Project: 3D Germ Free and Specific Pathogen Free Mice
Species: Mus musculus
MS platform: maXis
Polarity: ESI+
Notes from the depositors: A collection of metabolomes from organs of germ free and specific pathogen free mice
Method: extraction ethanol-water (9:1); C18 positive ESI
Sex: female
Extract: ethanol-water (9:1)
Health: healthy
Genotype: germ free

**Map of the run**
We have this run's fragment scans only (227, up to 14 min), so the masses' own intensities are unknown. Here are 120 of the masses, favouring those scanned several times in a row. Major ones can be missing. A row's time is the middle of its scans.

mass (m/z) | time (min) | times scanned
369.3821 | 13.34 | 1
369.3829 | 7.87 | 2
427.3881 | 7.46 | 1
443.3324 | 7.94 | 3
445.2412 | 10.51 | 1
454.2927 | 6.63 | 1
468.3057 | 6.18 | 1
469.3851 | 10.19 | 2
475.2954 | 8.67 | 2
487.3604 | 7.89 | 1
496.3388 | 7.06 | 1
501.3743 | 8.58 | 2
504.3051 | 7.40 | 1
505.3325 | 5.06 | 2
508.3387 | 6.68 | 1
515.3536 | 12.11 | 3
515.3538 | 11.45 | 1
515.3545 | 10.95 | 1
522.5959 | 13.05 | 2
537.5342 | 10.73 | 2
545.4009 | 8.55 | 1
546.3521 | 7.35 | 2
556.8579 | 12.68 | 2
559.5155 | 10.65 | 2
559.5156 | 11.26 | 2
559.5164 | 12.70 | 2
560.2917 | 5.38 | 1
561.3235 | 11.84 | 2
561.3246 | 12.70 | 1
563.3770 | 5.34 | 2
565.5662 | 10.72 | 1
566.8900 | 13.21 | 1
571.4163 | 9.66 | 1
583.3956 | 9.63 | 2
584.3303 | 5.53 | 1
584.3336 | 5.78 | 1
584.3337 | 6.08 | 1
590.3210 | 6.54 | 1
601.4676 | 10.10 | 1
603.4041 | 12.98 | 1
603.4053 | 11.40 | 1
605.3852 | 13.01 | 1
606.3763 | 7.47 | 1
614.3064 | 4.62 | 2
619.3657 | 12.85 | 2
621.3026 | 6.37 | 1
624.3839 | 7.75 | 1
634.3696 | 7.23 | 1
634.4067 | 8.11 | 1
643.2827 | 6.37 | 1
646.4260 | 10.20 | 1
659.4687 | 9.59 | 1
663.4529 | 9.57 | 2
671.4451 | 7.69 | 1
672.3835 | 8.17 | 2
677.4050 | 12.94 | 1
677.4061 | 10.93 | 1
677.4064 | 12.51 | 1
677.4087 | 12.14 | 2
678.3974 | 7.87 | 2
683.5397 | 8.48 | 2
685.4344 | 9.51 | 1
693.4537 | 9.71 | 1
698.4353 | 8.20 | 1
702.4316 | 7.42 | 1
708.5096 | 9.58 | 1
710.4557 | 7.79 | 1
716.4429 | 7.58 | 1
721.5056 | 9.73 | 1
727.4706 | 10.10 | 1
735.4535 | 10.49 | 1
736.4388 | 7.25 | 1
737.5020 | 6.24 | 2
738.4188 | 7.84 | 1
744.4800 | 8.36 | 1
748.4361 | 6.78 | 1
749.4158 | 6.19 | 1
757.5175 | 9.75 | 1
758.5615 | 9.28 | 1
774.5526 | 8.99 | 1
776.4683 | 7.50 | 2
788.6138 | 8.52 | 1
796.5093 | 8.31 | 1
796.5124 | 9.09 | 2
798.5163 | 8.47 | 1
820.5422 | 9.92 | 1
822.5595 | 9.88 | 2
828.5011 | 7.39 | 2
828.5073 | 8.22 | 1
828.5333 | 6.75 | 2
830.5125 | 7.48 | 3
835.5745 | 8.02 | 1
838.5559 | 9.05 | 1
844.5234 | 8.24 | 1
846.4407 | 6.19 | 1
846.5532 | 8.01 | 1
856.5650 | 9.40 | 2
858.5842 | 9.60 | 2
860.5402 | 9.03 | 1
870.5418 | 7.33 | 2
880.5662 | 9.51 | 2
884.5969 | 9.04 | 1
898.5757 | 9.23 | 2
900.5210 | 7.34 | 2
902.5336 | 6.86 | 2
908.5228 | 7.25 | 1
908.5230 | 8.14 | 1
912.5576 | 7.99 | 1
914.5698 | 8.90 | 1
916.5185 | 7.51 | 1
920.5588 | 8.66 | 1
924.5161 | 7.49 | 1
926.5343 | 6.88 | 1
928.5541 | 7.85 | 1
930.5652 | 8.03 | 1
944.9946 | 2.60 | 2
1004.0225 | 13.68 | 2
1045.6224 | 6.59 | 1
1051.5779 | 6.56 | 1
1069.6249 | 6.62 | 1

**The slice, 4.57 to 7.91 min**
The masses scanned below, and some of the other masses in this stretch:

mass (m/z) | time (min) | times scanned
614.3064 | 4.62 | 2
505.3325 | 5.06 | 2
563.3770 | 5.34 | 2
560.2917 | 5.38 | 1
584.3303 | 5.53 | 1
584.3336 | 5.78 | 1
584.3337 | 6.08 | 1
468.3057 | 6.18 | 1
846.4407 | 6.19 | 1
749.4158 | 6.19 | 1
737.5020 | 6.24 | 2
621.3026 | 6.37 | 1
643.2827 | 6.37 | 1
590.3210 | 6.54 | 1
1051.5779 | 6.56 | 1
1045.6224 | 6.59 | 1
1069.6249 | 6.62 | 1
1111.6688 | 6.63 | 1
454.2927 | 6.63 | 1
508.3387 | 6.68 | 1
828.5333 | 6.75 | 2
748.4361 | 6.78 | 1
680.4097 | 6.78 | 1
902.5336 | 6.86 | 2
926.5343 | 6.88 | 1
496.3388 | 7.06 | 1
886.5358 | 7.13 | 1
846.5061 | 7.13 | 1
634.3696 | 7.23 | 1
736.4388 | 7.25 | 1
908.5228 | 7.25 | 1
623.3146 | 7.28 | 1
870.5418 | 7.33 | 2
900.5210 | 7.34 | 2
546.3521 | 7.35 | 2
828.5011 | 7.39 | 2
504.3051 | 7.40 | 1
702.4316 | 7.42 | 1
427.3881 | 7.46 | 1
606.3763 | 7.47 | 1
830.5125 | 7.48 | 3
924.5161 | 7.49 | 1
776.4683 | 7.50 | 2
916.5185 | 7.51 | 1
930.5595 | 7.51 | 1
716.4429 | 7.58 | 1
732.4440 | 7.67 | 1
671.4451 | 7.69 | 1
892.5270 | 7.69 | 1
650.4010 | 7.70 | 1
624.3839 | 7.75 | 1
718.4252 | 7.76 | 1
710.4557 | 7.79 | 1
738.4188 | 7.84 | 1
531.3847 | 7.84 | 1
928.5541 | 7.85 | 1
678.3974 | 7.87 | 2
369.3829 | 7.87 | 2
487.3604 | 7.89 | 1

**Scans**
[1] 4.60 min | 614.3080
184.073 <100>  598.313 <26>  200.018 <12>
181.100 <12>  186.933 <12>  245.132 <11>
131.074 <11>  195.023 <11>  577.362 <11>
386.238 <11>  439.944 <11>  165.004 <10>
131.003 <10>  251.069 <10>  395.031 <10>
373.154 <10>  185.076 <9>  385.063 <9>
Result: Ion formula probably C30H49NO10P+. Estimated probability 0.58.
Peak assignments: m/z 131.074 C9H9N+•; m/z 181.100 C14H13+; m/z 200.018 C7H6NO6+; m/z 245.132 C19H17+; m/z 251.069 C9H16O6P+

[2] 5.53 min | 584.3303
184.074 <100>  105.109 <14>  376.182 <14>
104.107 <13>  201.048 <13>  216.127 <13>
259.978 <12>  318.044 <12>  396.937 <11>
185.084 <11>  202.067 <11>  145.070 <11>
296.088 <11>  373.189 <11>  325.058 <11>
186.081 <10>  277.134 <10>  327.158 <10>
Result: Ion formula probably C30H51NO8P+. This scan alone may not settle the call. Estimated probability 0.71.
Peak assignments: m/z 104.107 C5H14NO+; m/z 185.084 C12H11NO+•; m/z 296.088 C10H19NO7P+; m/z 327.158 C13H28O7P+; m/z 373.189 C21H27NO5+•

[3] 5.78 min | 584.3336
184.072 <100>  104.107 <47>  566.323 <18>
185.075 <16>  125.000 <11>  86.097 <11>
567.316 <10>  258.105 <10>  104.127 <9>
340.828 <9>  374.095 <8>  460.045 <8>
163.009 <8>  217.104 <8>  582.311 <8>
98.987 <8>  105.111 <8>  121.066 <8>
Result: Composition C30H51NO8P+; not identified further. Estimated probability 0.97.
Peak assignments: m/z 86.097 C5H12N+; m/z 104.107 C5H14NO+; m/z 121.066 C8H9O+; m/z 125.000 C2H6O4P+; m/z 566.323 C30H49NO7P+ (loss of H2O)

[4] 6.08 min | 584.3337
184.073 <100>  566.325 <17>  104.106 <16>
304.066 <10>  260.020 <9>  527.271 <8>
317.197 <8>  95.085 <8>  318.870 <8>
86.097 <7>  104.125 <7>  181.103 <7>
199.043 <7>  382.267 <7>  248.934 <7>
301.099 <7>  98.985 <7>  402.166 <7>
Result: Composition C30H51NO8P+; not identified further. Estimated probability 0.96. Class: Glycerophospholipids.
Peak assignments: m/z 86.097 C5H12N+; m/z 95.085 C7H11+; m/z 98.985 H4O4P+; m/z 402.166 C18H29NO7P+; m/z 566.325 C30H49NO7P+ (loss of H2O)

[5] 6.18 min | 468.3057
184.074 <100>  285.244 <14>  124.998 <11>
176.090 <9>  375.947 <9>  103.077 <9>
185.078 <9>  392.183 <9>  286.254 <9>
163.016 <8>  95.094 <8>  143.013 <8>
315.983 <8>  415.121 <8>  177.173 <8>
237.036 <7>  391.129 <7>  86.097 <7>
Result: [M+H]+ of LPC 14:0, C22H46NO7P (rule-based lipid annotation). Branching and the place of the chain on the backbone are not determined.
Peak assignments: m/z 86.097 C5H12N+; m/z 163.016 C5H8O4P+; m/z 285.244 C17H33O3+; m/z 286.254 C20H32N+

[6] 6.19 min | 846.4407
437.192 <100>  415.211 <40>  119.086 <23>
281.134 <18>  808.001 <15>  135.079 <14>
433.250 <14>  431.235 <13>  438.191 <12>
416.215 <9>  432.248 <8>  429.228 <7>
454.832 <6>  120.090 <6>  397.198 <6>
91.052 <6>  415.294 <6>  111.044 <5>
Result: Ion formula probably C48H64NO12+. Another ion of the same compound would help confirm this. Estimated probability 0.77.
Peak assignments: m/z 111.044 C6H7O2+; m/z 119.086 C9H11+; m/z 281.134 C22H17+; m/z 415.211 C24H31O6+; m/z 429.228 C25H33O6+; m/z 431.235 C32H31O+; m/z 433.250 C32H33O+; m/z 437.192 C33H25O+; m/z 438.191 C25H28NO6+

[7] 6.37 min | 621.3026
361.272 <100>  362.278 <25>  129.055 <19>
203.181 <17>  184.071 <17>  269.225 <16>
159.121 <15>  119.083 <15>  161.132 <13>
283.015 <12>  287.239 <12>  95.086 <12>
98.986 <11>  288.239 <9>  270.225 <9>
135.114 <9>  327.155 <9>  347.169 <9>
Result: Ion formula probably C34H46NaO9+. Estimated probability 0.81.
Peak assignments: m/z 95.086 C7H11+; m/z 129.055 C6H9O3+; m/z 161.132 C12H17+

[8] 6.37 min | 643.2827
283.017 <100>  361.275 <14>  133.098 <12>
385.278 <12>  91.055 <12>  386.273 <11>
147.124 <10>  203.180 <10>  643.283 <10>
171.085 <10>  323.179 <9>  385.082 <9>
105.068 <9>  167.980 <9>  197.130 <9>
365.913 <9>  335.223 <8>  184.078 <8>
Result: A weak lead: LPI 20:4, C29H49O12P, [M+Na]+. This scan alone may not settle the call. Estimated probability 0.53.
Peak assignments: m/z 91.055 C7H7+; m/z 203.180 C15H23+; m/z 323.179 C25H23+; m/z 335.223 C20H31O4+; m/z 361.275 C23H37O3+; m/z 643.283 C29H49NaO12P+ precursor

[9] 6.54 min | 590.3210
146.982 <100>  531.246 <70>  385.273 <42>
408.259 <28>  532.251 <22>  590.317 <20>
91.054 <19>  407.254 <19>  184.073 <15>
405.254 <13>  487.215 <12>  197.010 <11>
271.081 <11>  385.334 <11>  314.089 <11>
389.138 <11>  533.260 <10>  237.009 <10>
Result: Probably LPC 22:6, C30H50NO7P, as [M+Na]+. Estimated probability 0.74.
Peak assignments: m/z 91.054 C7H7+; m/z 146.982 C2H5NaO4P+; m/z 385.334 C26H43NO+•; m/z 389.138 C18H25NNaO5P+•; m/z 531.246 C27H41NaO7P+ (loss of C3H9N); m/z 533.260 C27H43NaO7P+ (loss of C3H7N); m/z 590.317 C30H50NNaO7P+ precursor

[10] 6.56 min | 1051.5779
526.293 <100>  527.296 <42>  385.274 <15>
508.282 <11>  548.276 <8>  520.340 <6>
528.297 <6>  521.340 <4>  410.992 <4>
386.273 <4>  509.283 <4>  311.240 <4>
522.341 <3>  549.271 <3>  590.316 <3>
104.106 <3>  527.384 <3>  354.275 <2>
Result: Ion formula probably C54H89N2O14P2+. Much of the strong signal is not assigned to this ion.

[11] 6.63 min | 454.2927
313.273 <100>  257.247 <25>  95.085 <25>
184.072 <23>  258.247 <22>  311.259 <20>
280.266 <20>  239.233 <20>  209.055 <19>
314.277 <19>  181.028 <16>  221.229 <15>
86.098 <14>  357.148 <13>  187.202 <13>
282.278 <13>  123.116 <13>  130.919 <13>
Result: Ion formula probably C21H45NO7P+.

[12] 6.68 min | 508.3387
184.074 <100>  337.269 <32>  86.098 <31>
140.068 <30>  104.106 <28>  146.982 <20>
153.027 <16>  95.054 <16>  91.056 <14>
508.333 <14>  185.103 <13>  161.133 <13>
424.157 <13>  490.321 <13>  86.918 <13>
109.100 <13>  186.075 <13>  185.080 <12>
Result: Composition C25H51NO7P+; not identified further.

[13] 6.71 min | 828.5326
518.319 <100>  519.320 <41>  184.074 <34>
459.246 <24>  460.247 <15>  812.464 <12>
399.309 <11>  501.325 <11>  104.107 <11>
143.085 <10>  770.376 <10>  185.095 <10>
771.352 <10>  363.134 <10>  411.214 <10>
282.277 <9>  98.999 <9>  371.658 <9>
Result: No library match. Formula: undetermined. By mass alone: 143.085 C11H11+, 104.107 C5H14NO+.

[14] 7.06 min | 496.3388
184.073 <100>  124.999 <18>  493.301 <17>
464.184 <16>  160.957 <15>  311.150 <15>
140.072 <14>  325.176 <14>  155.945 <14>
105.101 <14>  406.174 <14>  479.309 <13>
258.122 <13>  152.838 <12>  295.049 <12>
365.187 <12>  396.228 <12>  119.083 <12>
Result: Ion formula probably C24H51NO7P+.

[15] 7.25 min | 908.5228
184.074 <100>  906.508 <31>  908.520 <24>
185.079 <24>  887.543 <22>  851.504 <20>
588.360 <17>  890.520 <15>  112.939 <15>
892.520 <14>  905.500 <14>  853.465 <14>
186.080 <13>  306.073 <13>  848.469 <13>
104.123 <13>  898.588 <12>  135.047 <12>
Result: Ion formula probably C46H80NNaO13P+. Another ion of the same compound would help confirm this.

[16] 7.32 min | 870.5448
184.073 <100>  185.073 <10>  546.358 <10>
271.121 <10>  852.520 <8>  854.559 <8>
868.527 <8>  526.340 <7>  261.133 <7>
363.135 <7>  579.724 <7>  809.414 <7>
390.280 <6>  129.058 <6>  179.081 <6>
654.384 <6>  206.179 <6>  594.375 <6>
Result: Ion formula probably C46H81NO12P+. Another ion of the same compound would help confirm this. Estimated probability 0.61.
Peak assignments: m/z 261.133 C12H21O6+; m/z 363.135 C19H24O5P+; m/z 390.280 C27H36NO+; m/z 526.340 C28H48NO8+; m/z 546.358 C28H53NO7P+; m/z 594.375 C29H57NO9P+

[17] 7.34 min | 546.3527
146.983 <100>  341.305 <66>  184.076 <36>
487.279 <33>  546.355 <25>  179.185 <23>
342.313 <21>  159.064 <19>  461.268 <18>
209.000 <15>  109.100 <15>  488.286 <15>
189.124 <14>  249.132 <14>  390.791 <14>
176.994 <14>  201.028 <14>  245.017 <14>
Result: Ion formula probably C26H54NNaO7P+.

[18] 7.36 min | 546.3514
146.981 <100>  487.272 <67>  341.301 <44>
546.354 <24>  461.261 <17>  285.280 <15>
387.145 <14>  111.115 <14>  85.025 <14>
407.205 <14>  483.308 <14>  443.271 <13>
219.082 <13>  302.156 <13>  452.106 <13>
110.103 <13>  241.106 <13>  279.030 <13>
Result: A weak lead: LPC 18:0 or its isomer PC O-18:0, C26H54NO7P, [M+Na]+.

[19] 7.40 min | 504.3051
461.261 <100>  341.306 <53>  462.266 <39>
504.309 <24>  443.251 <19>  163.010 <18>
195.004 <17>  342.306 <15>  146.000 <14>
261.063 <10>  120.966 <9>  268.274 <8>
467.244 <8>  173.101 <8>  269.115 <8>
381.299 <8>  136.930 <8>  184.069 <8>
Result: Probably LPE 18:0, C23H48NO7P, as [M+Na]+. Estimated probability 0.74.
Peak assignments: m/z 146.000 C4H5NO3P+; m/z 195.004 C3H9NaO6P+; m/z 341.306 C21H41O3+; m/z 381.299 C21H42NaO4+; m/z 443.251 C21H41NaO6P+ (loss of C2H7NO); m/z 461.261 C21H43NaO7P+ (loss of C2H5N); m/z 504.309 C23H48NNaO7P+ precursor

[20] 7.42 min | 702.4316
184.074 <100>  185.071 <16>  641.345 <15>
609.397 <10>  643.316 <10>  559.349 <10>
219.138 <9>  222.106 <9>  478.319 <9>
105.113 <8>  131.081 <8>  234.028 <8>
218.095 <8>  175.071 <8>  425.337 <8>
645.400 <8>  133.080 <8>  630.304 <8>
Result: Ion formula probably C36H65NO10P+. Estimated probability 0.57. Class: Glycerophospholipids.
Peak assignments: m/z 218.095 C9H17NO3P+; m/z 219.138 C14H19O2+; m/z 425.337 C22H50O5P+

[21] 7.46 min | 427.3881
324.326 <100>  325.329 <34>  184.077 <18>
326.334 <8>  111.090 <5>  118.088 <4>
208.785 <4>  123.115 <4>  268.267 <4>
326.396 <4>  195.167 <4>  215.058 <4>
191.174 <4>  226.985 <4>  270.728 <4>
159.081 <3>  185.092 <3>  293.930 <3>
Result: Ion C25H51N2O3+, likely [M+H]+ of C25H50N2O3; structure open. Estimated probability 0.87.
Peak assignments: m/z 324.326 C21H42NO+
Ranked candidates for C25H50N2O3 [M+H]+: carboxymethyl-dimethyl-[3-(octadecanoylamino)propyl]azanium, CCCCCCCCCCCCCCCCCC(=O)NCCC[N+](C)(C)CC(=O)[O-] 0.45; CC(C)CCCCCCCCCCCCCCC(=O)NCCC[N+](C)(C)CC(=O)[O-] 0.11; something else 0.44

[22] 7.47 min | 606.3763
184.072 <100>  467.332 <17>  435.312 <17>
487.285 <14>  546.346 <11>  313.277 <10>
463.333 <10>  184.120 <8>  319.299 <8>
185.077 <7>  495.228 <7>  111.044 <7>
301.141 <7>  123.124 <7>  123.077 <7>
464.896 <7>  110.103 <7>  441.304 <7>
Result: Ion formula probably C30H57NO9P+. Estimated probability 0.79. Class: Glycerophospholipids.
Peak assignments: m/z 111.044 C6H7O2+; m/z 301.141 C11H26O7P+; m/z 313.277 C22H35N+•; m/z 319.299 C22H39O+; m/z 435.312 C26H43O5+; m/z 463.333 C28H48O3P+

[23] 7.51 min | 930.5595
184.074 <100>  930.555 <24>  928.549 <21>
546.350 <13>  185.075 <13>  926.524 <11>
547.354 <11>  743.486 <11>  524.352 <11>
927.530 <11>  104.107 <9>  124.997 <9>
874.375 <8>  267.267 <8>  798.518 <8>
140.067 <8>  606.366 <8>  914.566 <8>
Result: A weak lead: PC 42:7;O2, C50H86NO10P, [M+K]+. Estimated probability 0.57.
Peak assignments: m/z 104.107 C5H14NO+; m/z 267.267 C18H35O+; m/z 546.350 C30H54KNO3P+; m/z 798.518 C45H78KNO6P+

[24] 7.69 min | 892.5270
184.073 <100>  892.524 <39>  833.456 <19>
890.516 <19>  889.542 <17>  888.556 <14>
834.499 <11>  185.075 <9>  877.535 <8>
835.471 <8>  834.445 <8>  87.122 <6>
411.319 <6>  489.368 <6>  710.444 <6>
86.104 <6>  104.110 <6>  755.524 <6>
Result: Ion formula probably C46H80NNaO12P+. Another ion of the same compound would help confirm this. Estimated probability 0.61.
Peak assignments: m/z 833.456 C43H71NaO12P+ (loss of C3H9N); m/z 835.471 C43H73NaO12P+ (loss of C3H7N)

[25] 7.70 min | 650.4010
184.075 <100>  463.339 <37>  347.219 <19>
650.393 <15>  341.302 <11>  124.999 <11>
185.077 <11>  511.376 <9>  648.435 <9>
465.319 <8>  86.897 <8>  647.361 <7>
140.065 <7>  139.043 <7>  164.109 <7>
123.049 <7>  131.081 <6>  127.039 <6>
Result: Ion formula probably C32H61NO10P+. This scan alone may not settle the call. Estimated probability 0.69.
Peak assignments: m/z 124.999 C2H6O4P+; m/z 127.039 C6H7O3+; m/z 463.339 C28H47O5+; m/z 465.319 C27H45O6+; m/z 511.376 C26H56O7P+

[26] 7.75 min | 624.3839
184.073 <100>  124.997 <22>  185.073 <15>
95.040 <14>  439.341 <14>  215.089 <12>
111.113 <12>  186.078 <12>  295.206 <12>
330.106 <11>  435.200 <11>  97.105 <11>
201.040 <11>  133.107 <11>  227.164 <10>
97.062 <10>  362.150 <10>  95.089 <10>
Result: Ion formula probably C30H59NO10P+. This scan alone may not settle the call. Estimated probability 0.67.
Peak assignments: m/z 201.040 C8H9O6+; m/z 227.164 C13H23O3+; m/z 295.206 C21H27O+; m/z 362.150 C16H27O7P+•; m/z 435.200 C19H34NO8P+•; m/z 439.341 C26H47O5+

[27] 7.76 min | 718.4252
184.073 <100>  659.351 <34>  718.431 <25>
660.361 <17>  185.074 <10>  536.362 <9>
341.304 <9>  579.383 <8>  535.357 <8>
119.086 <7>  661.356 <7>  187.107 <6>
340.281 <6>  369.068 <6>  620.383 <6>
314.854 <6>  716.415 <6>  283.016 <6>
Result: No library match. Formula: undetermined. Mass differences fit C3H9N to 659.351. By mass alone: 119.086 C9H11+.

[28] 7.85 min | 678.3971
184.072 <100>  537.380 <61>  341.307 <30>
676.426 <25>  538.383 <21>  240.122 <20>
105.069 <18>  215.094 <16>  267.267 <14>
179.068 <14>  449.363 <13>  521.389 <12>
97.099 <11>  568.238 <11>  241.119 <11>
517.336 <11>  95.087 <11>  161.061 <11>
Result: Ion formula probably C33H61NO11P+. Estimated probability 0.57. Class: Glycerophospholipids.
Peak assignments: m/z 105.069 C8H9+; m/z 215.094 C13H13NO2+•; m/z 240.122 C12H18NO4+; m/z 241.119 C9H22O5P+; m/z 267.267 C18H35O+; m/z 341.307 C24H39N+•; m/z 449.363 C28H49O4+; m/z 537.380 C31H53O7+

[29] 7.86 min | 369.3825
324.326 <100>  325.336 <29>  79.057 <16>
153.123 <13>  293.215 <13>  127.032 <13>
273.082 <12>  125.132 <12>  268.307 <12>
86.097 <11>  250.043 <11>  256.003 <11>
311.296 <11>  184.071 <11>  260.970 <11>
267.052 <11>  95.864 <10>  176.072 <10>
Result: Ion formula probably C23H49N2O+.

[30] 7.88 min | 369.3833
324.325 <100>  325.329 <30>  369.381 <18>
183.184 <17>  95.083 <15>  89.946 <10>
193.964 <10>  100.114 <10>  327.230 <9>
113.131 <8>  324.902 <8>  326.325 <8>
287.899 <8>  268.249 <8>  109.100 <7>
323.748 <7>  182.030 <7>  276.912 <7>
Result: Ion C23H49N2O+, likely [M+H]+ of C23H48N2O; structure open. Estimated probability 0.73.
Peak assignments: m/z 324.325 C21H42NO+ (loss of C2H7N); m/z 369.381 C23H49N2O+ precursor
Ranked candidates for C23H48N2O [M+H]+: Stearamidopropyl dimethylamine, CCCCCCCCCCCCCCCCCC(=O)NCCCN(C)C 0.46; N-[3-(dimethylamino)propyl]-16-methylheptadecanamide, CC(C)CCCCCCCCCCCCCCC(=O)NCCCN(C)C 0.12; N-[1-(dimethylamino)propan-2-yl]octadecanamide, CCCCCCCCCCCCCCCCCC(=O)NC(C)CN(C)C 0.05; something else 0.37

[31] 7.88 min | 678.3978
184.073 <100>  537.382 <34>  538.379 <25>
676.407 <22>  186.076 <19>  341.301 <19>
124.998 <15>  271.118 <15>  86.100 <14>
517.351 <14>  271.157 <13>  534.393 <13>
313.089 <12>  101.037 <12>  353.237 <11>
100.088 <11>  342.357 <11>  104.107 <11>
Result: Ion formula probably C33H61NO11P+. Estimated probability 0.57.
Peak assignments: m/z 104.107 C5H14NO+; m/z 271.118 C13H19O6+; m/z 271.157 C17H21NO2+•; m/z 353.237 C23H31NO2+•; m/z 534.393 C28H57NO6P+; m/z 537.382 C31H53O7+; m/z 538.379 C31H55O5P+•

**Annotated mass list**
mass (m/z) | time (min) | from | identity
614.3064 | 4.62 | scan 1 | tentatively C30H49NO10P+
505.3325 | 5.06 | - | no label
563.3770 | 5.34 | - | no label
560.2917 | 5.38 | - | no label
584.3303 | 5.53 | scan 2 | tentatively C30H51NO8P+
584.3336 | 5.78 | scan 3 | C30H51NO8P+
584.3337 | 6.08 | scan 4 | C30H51NO8P+
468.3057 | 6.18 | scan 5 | LPC 14:0, C22H46NO7P [M+H]+
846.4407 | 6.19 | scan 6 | tentatively C48H64NO12+
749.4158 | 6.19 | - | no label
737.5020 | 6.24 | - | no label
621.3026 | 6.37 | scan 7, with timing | tentatively C34H46NaO9+, though it may just be [M+H]+ of the molecule that gives 643.2827 (tentatively LPI 20:4)
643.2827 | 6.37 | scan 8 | tentatively LPI 20:4, C29H49O12P [M+Na]+
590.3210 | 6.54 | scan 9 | likely LPC 22:6, C30H50NO7P [M+Na]+
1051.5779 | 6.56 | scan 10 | tentatively C54H89N2O14P2+ (the spectrum may be mixed)
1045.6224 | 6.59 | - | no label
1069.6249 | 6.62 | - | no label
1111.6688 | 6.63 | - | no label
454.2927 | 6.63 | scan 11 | tentatively C21H45NO7P+
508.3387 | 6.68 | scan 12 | probably C25H51NO7P+
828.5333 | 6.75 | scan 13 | no label
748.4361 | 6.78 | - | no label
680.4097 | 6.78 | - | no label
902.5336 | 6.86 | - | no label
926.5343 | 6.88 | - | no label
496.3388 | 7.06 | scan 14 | tentatively C24H51NO7P+
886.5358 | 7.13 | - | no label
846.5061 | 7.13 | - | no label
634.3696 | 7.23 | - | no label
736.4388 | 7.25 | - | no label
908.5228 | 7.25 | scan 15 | tentatively C46H80NNaO13P+
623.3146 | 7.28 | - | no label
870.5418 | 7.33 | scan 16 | tentatively C46H81NO12P+
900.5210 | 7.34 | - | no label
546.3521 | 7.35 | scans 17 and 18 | tentatively LPC 18:0 or its isomer PC O-18:0, C26H54NO7P [M+Na]+
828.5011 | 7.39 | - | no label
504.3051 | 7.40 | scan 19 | likely LPE 18:0, C23H48NO7P [M+Na]+
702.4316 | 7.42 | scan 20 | tentatively C36H65NO10P+
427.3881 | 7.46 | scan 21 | probably C25H50N2O3 [M+H]+
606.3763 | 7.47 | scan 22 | tentatively C30H57NO9P+
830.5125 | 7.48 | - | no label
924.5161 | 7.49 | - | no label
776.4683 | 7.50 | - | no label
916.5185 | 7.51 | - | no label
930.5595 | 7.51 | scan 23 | tentatively PC 42:7;O2, C50H86NO10P [M+K]+
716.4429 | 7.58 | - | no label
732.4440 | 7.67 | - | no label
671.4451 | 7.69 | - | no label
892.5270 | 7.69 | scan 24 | tentatively C46H80NNaO12P+
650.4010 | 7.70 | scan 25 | tentatively C32H61NO10P+
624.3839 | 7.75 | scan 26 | tentatively C30H59NO10P+
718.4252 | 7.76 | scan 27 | no label
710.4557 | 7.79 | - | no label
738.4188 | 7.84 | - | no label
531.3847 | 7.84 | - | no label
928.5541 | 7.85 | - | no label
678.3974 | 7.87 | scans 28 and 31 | tentatively C33H61NO11P+
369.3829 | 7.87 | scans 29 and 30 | probably C23H48N2O [M+H]+
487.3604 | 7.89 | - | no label